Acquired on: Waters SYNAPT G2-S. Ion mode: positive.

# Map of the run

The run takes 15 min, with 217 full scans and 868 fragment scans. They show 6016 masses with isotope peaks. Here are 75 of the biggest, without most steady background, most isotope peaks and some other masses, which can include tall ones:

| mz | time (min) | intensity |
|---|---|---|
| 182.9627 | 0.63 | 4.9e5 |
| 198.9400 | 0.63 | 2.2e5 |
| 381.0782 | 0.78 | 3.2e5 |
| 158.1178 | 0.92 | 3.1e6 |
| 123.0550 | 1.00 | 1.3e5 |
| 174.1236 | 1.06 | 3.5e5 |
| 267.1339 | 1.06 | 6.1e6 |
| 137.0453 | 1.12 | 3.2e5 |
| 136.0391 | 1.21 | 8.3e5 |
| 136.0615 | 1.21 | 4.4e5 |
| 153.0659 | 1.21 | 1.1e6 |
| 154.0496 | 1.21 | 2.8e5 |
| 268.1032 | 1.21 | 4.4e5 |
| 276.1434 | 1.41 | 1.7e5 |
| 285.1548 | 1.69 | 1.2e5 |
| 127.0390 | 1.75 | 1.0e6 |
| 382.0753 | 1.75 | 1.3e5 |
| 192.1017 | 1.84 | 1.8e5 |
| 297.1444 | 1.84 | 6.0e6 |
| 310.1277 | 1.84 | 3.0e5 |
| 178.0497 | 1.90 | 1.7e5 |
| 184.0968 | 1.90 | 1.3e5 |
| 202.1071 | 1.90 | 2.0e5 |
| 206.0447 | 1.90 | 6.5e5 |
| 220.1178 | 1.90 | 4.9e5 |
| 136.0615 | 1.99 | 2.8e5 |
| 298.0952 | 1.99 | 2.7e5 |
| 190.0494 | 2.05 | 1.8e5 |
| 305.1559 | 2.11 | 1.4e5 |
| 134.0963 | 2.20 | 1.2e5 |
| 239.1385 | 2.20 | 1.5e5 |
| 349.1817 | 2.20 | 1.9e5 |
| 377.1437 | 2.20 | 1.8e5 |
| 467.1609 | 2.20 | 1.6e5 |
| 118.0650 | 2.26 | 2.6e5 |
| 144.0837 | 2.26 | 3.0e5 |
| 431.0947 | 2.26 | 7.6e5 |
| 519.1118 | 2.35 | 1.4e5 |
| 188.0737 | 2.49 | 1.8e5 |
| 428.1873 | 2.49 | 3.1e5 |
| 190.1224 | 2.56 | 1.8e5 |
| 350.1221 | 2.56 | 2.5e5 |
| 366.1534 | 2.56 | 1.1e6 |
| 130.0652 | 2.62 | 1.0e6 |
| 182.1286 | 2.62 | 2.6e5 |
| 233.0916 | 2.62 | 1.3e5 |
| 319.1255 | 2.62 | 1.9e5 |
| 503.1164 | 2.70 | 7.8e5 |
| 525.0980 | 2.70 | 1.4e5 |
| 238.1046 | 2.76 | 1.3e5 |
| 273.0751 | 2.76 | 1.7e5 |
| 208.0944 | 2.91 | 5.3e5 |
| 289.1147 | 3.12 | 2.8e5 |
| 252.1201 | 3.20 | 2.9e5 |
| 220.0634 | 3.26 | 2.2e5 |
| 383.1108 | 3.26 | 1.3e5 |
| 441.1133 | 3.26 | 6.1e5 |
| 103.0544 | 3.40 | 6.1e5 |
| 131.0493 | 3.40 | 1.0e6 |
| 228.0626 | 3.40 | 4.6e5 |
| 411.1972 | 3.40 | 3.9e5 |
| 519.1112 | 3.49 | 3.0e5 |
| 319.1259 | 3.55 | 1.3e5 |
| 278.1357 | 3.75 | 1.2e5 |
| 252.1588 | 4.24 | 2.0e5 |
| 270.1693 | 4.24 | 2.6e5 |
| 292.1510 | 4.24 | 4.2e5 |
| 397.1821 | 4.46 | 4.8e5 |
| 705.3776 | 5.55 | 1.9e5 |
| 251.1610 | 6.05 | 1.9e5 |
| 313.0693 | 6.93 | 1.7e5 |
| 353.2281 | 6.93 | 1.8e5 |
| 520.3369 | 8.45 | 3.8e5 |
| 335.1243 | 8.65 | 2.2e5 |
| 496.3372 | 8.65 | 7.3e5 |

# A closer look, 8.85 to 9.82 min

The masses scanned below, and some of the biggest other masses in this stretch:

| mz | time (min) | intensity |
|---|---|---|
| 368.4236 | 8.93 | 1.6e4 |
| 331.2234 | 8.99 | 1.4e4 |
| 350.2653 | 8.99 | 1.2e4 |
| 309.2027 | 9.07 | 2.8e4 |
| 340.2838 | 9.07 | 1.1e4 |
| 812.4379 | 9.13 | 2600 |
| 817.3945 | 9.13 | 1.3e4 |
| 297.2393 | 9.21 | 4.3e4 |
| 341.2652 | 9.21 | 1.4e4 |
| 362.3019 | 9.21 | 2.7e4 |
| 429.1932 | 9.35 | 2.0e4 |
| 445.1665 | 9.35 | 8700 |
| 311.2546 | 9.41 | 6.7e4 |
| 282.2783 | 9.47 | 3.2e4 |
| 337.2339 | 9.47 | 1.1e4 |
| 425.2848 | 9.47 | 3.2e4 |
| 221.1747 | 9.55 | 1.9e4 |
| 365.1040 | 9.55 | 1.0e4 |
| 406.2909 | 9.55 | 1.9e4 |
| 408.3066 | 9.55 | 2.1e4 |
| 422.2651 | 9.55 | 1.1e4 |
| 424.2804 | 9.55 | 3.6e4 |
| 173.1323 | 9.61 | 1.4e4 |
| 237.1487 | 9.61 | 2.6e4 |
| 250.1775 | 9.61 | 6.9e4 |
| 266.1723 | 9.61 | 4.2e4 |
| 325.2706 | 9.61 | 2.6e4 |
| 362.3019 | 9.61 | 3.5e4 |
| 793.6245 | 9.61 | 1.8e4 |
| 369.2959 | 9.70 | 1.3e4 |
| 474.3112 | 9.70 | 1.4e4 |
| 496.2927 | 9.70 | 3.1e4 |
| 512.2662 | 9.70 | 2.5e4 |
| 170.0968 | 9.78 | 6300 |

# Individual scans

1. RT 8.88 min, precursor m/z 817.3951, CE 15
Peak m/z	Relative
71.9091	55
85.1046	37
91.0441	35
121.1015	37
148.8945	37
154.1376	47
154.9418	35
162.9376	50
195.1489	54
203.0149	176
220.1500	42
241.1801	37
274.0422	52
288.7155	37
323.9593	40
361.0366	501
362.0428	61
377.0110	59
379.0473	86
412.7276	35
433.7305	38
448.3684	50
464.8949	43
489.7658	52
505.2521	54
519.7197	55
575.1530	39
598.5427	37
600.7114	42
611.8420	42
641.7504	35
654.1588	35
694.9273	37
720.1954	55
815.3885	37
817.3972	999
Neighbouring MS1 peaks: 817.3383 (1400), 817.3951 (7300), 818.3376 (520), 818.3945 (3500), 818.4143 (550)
Tentatively Betavulgaroside IV, CC1(C)CCC2(C(=O)O)CCC3(C)C(=CCC4C5(C)CCC(OC6OC(C(=O)O)C(O)C(OC(OCC(=O)O)C(O)C(=O)O)C6O)C(C)(C)C5CCC43C)C2C1 or a related isomer (C41H62O15, [M+Na]+). (p = 0.68).
Fragment ions:
121.1015 = C9H13+
203.0149 = C5H8NaO7+
241.1801 = C14H25O3+
361.0366 = C11H14NaO12+
379.0473 = C11H16NaO13+
505.2521 = C29H38NaO6+
817.3972 = precursor

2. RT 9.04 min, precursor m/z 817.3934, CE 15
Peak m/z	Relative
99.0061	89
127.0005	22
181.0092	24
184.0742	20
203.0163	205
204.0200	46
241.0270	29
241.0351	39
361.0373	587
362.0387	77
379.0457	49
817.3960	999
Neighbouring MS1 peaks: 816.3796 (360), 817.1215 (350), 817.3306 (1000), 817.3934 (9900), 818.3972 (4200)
C41H62NaO15+; most likely C41H62O15 as [M+Na]+. No structure assigned. (p = 0.93).
Fragment ions:
99.0061 = C2H4NaO3+
203.0163 = C5H8NaO7+
241.0351 = C10H9O7+
817.3960 = precursor
Candidates for C41H62O15 [M+Na]+, with the chance of each:
Betavulgaroside IV, CC1(C)CCC2(C(=O)O)CCC3(C)C(=CCC4C5(C)CCC(OC6OC(C(=O)O)C(O)C(OC(OCC(=O)O)C(O)C(=O)O)C6O)C(C)(C)C5CCC43C)C2C1, p=0.61
none of these, p=0.39

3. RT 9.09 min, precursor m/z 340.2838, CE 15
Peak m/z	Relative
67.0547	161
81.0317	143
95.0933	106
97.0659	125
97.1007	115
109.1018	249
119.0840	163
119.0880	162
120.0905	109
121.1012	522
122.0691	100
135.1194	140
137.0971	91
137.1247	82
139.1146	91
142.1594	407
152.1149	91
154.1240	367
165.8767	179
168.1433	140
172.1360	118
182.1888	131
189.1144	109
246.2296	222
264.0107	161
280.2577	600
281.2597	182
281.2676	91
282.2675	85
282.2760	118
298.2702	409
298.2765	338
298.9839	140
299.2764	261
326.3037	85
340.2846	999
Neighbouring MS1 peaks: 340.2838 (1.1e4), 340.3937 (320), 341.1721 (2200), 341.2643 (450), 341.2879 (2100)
Tentative composition C20H38NO3+.

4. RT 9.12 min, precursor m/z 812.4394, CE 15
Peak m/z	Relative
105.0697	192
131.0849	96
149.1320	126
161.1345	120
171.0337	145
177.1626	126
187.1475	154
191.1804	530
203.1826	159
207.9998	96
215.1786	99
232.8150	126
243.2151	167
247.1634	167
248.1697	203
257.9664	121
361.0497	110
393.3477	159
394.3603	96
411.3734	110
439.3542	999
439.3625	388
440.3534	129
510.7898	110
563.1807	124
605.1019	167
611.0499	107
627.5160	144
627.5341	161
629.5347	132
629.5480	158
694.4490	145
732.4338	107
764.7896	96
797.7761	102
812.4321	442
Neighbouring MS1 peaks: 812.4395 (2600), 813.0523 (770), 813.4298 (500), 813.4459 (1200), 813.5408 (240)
This mass peaks at the same time as that of scan 1, and the two masses fit one molecule, C41H62O15, as [M+Na]+ there and [M+NH4]+ here. So this ion is probably C41H66NO15+.
Fragment ions:
105.0697 = C8H9+
131.0849 = C10H11+
149.1320 = C11H17+
177.1626 = C13H21+
187.1475 = C14H19+
191.1804 = C14H23+
215.1786 = C16H23+
439.3542 = C30H47O2+
440.3534 = C29H46NO2+
563.1807 = C23H33NO15+•
732.4338 = C40H62NO11+ (loss of CH4O4)
812.4321 = precursor

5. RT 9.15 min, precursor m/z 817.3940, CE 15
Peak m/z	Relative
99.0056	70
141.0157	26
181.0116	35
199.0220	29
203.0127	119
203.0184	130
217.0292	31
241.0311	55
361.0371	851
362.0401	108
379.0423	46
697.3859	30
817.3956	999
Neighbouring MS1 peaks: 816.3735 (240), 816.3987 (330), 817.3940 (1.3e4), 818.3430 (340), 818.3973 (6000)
C41H62NaO15+; most likely C41H62O15 as [M+Na]+. No structure assigned. (p = 0.91).
Fragment ions:
99.0056 = C2H4NaO3+
181.0116 = C6H6NaO5+
203.0184 = C7H7O7+
241.0311 = C8H10NaO7+
361.0371 = C11H14NaO12+
817.3956 = precursor
Candidates for C41H62O15 [M+Na]+, with the chance of each:
Betavulgaroside IV, CC1(C)CCC2(C(=O)O)CCC3(C)C(=CCC4C5(C)CCC(OC6OC(C(=O)O)C(O)C(OC(OCC(=O)O)C(O)C(=O)O)C6O)C(C)(C)C5CCC43C)C2C1, p=0.60
none of these, p=0.40

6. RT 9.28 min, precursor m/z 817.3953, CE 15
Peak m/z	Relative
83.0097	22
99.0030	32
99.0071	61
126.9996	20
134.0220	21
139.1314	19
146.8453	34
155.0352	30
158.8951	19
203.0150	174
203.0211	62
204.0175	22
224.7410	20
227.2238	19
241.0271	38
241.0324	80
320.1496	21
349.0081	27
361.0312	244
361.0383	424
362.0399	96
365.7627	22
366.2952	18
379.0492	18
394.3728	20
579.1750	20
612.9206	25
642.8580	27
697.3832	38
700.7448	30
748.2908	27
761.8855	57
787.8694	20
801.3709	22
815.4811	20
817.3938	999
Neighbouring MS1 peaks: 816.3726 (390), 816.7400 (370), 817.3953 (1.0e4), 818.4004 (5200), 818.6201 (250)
C41H62NaO15+; most likely C41H62O15 as [M+Na]+. No structure assigned. (p = 0.75).
Fragment ions:
83.0097 = C2H4NaO2+
99.0071 = C4H3O3+
126.9996 = C3H4NaO4+
203.0150 = C5H8NaO7+
697.3832 = C36H57O13+ (loss of C5H5NaO2)
801.3709 = C40H58NaO15+ (loss of CH4)
817.3938 = precursor
Candidates for C41H62O15 [M+Na]+, with the chance of each:
Betavulgaroside IV, CC1(C)CCC2(C(=O)O)CCC3(C)C(=CCC4C5(C)CCC(OC6OC(C(=O)O)C(O)C(OC(OCC(=O)O)C(O)C(=O)O)C6O)C(C)(C)C5CCC43C)C2C1, p=0.43
none of these, p=0.57

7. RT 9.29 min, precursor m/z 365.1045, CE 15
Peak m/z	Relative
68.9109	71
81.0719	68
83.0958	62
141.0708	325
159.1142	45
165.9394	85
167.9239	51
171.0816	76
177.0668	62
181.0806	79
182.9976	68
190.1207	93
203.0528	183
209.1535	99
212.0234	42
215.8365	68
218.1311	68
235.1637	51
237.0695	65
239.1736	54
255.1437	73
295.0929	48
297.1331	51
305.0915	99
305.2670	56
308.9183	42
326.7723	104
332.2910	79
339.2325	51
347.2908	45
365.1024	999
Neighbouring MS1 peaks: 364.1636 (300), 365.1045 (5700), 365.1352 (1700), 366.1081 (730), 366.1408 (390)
Tentative composition C12H22NaO11+. A better scan would help confirm this.

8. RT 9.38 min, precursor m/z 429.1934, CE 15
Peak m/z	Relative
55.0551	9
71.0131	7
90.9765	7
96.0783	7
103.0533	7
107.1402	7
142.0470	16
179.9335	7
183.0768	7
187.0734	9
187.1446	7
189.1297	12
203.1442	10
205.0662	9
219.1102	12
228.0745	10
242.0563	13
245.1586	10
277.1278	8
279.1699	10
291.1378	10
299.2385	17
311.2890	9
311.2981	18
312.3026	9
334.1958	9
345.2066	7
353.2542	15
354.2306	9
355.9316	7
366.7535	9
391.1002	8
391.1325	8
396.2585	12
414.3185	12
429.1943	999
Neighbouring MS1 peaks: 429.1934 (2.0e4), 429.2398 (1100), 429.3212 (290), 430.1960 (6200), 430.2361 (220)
The ion is C26H31NaO2P+. Another ion of the same compound would help confirm this.

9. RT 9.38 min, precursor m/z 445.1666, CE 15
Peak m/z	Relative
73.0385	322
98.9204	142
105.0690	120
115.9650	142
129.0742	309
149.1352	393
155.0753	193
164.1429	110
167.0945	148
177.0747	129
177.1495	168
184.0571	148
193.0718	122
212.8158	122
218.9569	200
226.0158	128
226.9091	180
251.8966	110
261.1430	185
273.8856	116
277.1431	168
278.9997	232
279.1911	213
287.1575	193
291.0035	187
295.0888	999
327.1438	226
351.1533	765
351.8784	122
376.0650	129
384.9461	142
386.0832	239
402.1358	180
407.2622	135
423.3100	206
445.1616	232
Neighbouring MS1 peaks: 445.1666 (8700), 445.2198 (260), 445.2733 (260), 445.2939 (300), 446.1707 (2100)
Tentative composition C26H31KO2P+. Another ion of the same compound would help confirm this. Much of the strong signal is not assigned to this ion.

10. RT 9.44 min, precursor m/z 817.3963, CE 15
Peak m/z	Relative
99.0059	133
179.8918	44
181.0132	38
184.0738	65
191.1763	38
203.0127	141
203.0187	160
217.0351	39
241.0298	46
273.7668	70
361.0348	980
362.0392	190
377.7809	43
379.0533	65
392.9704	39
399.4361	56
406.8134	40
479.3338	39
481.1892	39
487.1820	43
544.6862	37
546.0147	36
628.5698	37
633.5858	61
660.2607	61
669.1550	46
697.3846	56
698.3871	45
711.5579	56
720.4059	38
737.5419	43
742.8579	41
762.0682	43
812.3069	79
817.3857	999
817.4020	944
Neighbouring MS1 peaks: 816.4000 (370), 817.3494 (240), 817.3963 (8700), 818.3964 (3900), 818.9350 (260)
C41H62NaO15+; most likely C41H62O15 as [M+Na]+. No structure assigned. (p = 0.75).
Fragment ions:
99.0059 = C2H4NaO3+
203.0187 = C7H7O7+
487.1820 = C22H31O12+
817.4020 = precursor
Candidates for C41H62O15 [M+Na]+, with the chance of each:
Betavulgaroside IV, CC1(C)CCC2(C(=O)O)CCC3(C)C(=CCC4C5(C)CCC(OC6OC(C(=O)O)C(O)C(OC(OCC(=O)O)C(O)C(=O)O)C6O)C(C)(C)C5CCC43C)C2C1, p=0.43
none of these, p=0.57

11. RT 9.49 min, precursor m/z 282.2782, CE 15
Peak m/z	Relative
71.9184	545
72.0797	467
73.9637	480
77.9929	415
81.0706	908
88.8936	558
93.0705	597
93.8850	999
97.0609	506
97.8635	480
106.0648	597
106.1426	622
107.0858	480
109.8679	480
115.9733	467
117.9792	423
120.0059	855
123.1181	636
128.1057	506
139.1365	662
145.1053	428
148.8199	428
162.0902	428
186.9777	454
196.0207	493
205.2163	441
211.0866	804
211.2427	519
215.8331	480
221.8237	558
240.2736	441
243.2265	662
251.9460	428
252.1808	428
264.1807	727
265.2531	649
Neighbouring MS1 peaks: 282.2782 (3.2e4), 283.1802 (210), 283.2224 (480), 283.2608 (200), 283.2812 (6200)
Tentative composition C18H36NO+. Much of the strong signal is not assigned to this ion.

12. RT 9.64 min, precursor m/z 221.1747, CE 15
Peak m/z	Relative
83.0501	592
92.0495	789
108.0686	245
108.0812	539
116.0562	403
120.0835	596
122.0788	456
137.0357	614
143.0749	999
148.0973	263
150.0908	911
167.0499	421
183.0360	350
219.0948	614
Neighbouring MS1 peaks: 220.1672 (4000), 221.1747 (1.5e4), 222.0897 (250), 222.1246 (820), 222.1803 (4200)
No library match. No formula scored well. By mass alone: 148.0973 C6H14NO3+, 108.0812 C7H10N+, 92.0495 C6H6N+.

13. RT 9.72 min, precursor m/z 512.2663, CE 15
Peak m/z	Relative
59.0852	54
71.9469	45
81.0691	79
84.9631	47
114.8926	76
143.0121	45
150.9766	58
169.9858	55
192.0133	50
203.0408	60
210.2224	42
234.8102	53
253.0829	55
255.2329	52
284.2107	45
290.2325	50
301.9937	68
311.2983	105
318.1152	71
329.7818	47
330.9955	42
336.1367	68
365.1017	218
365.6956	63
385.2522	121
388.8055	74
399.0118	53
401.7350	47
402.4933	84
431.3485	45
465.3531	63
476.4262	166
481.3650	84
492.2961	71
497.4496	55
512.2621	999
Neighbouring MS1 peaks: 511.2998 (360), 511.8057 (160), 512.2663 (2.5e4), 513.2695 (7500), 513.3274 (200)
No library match. No formula scored well. By mass alone: 81.0691 C6H9+, 59.0852 C4H11+.

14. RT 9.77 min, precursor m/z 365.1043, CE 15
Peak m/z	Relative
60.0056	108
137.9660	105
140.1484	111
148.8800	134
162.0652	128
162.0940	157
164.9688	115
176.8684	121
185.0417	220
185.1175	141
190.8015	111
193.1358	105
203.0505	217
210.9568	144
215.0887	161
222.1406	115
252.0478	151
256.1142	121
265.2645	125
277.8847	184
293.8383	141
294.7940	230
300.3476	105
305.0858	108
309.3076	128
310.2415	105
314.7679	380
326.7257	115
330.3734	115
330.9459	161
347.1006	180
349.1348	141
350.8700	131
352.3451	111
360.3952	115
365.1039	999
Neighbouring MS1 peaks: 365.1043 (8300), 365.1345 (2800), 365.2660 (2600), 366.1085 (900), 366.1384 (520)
Tentative composition C12H22NaO11+. Much of the strong signal is not assigned to this ion. The spectrum may be mixed.

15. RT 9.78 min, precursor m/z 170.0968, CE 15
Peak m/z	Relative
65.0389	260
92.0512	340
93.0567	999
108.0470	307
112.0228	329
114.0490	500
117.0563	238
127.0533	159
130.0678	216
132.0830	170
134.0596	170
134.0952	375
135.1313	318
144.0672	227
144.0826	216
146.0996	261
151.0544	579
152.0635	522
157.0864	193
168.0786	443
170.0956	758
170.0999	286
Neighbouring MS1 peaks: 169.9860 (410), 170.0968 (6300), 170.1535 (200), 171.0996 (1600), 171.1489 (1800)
The ion is C12H12N+. A better scan would help confirm this. Much of the strong signal is not assigned to this ion.

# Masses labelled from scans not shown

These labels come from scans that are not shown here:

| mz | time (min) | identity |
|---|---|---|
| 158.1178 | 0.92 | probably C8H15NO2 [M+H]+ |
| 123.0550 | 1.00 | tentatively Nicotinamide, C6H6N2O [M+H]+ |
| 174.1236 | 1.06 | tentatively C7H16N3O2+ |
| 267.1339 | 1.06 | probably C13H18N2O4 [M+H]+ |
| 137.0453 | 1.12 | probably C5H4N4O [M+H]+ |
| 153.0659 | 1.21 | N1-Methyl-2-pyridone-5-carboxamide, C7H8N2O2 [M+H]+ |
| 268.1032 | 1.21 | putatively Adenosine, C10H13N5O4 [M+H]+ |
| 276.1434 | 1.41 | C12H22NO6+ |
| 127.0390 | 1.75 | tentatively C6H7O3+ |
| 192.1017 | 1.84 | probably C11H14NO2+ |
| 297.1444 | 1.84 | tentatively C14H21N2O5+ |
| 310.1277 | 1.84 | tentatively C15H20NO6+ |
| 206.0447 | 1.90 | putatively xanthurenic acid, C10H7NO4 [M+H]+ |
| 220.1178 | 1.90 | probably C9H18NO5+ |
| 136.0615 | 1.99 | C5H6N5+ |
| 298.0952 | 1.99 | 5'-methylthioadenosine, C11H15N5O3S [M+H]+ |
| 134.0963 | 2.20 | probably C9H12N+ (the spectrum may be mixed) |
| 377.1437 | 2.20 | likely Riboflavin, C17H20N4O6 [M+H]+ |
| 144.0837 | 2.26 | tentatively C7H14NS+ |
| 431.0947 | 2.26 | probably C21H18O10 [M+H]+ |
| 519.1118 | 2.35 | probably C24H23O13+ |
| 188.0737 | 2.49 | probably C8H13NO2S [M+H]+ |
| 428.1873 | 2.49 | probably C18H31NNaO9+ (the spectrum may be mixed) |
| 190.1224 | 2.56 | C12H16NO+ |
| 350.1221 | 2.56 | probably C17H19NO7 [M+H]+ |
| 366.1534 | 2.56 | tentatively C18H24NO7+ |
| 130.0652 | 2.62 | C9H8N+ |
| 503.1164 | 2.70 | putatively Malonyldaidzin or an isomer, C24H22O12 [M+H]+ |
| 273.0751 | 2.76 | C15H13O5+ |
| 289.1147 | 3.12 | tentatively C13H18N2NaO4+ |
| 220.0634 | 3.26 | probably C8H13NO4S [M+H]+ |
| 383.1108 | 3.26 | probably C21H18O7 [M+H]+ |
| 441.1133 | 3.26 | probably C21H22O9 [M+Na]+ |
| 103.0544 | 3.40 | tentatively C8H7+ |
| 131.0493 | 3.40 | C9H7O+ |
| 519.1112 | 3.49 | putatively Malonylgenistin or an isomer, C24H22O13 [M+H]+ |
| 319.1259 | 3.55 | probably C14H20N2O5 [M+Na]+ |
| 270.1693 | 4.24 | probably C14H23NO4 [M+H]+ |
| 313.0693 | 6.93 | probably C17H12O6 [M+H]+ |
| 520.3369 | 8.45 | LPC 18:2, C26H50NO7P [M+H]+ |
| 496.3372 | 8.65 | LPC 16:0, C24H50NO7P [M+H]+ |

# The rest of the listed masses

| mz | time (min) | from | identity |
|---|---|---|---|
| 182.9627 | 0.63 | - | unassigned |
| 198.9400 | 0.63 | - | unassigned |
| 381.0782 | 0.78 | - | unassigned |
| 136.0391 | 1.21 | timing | probably [M+H-NH3]+ of the molecule that gives 153.0659 (N1-Methyl-2-pyridone-5-carboxamide) |
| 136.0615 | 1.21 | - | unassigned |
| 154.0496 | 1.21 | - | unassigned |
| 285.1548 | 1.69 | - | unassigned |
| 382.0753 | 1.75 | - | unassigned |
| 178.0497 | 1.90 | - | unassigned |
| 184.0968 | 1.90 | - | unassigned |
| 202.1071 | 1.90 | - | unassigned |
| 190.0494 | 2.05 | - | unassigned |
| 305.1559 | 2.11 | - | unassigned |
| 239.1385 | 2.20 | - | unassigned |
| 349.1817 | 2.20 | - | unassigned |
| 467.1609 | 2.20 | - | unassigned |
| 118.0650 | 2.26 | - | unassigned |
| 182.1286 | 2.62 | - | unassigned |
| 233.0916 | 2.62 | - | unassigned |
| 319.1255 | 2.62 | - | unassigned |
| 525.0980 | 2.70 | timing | probably [M+Na]+ of the molecule that gives 503.1164 (putatively Malonyldaidzin or an isomer) |
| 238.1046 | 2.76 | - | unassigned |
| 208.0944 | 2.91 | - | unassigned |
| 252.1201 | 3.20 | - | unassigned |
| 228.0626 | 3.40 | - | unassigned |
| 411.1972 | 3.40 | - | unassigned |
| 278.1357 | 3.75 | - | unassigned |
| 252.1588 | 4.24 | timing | probably [M+H-H2O]+ of the molecule that gives 270.1693 (C14H23NO4) |
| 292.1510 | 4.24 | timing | probably [M+Na]+ of the molecule that gives 270.1693 (C14H23NO4) |
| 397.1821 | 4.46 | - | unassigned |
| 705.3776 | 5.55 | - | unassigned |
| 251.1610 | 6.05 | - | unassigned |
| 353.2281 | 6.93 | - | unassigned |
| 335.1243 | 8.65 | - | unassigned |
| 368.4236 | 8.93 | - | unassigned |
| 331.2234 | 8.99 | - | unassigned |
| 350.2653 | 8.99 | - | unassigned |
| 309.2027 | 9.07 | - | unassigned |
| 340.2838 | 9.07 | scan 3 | tentatively C20H38NO3+ |
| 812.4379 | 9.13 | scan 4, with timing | probably [M+NH4]+ of the molecule that gives 817.3945 (tentatively Betavulgaroside IV or an isomer) |
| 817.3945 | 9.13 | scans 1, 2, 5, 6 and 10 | tentatively Betavulgaroside IV or an isomer, C41H62O15 [M+Na]+ |
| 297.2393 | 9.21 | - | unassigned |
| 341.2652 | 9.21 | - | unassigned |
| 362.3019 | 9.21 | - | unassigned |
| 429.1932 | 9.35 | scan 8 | probably C26H31NaO2P+ |
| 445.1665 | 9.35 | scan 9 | tentatively C26H31KO2P+ (the spectrum may be mixed) |
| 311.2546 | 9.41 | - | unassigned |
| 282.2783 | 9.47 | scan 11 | tentatively C18H36NO+ (the spectrum may be mixed) |
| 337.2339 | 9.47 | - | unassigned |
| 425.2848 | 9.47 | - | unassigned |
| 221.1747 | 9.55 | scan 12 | unassigned |
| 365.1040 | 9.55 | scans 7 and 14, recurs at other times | tentatively C12H22NaO11+ (perhaps background, or a peak's tail) |
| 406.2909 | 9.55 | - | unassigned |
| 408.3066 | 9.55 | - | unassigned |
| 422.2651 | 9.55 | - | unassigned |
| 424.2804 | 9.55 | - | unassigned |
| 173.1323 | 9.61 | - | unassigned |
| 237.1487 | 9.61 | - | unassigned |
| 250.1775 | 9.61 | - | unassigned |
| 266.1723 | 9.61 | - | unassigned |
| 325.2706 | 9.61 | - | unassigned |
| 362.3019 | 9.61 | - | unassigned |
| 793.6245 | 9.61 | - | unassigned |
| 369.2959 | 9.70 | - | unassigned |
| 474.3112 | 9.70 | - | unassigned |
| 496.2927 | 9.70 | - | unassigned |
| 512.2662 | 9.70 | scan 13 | unassigned |
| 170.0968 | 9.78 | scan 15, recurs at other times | probably C12H12N+ (the spectrum may be mixed) (perhaps background, or a peak's tail) |

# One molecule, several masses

- At 1.21 min, 2 masses probably come from one molecule, N1-Methyl-2-pyridone-5-carboxamide (C7H8N2O2): 153.0659 [M+H]+ and 136.0391 [M+H-NH3]+.
- At 2.70 min, 2 masses probably come from one molecule, putatively Malonyldaidzin or an isomer (C24H22O12): 503.1164 [M+H]+ and 525.0980 [M+Na]+.
- At 4.24 min, 3 masses probably come from one molecule, C14H23NO4: 270.1693 [M+H]+, 292.1510 [M+Na]+ and 252.1588 [M+H-H2O]+.
- At 9.13 min, 2 masses probably come from one molecule, tentatively Betavulgaroside IV or an isomer (C41H62O15): 817.3945 [M+Na]+ and 812.4379 [M+NH4]+.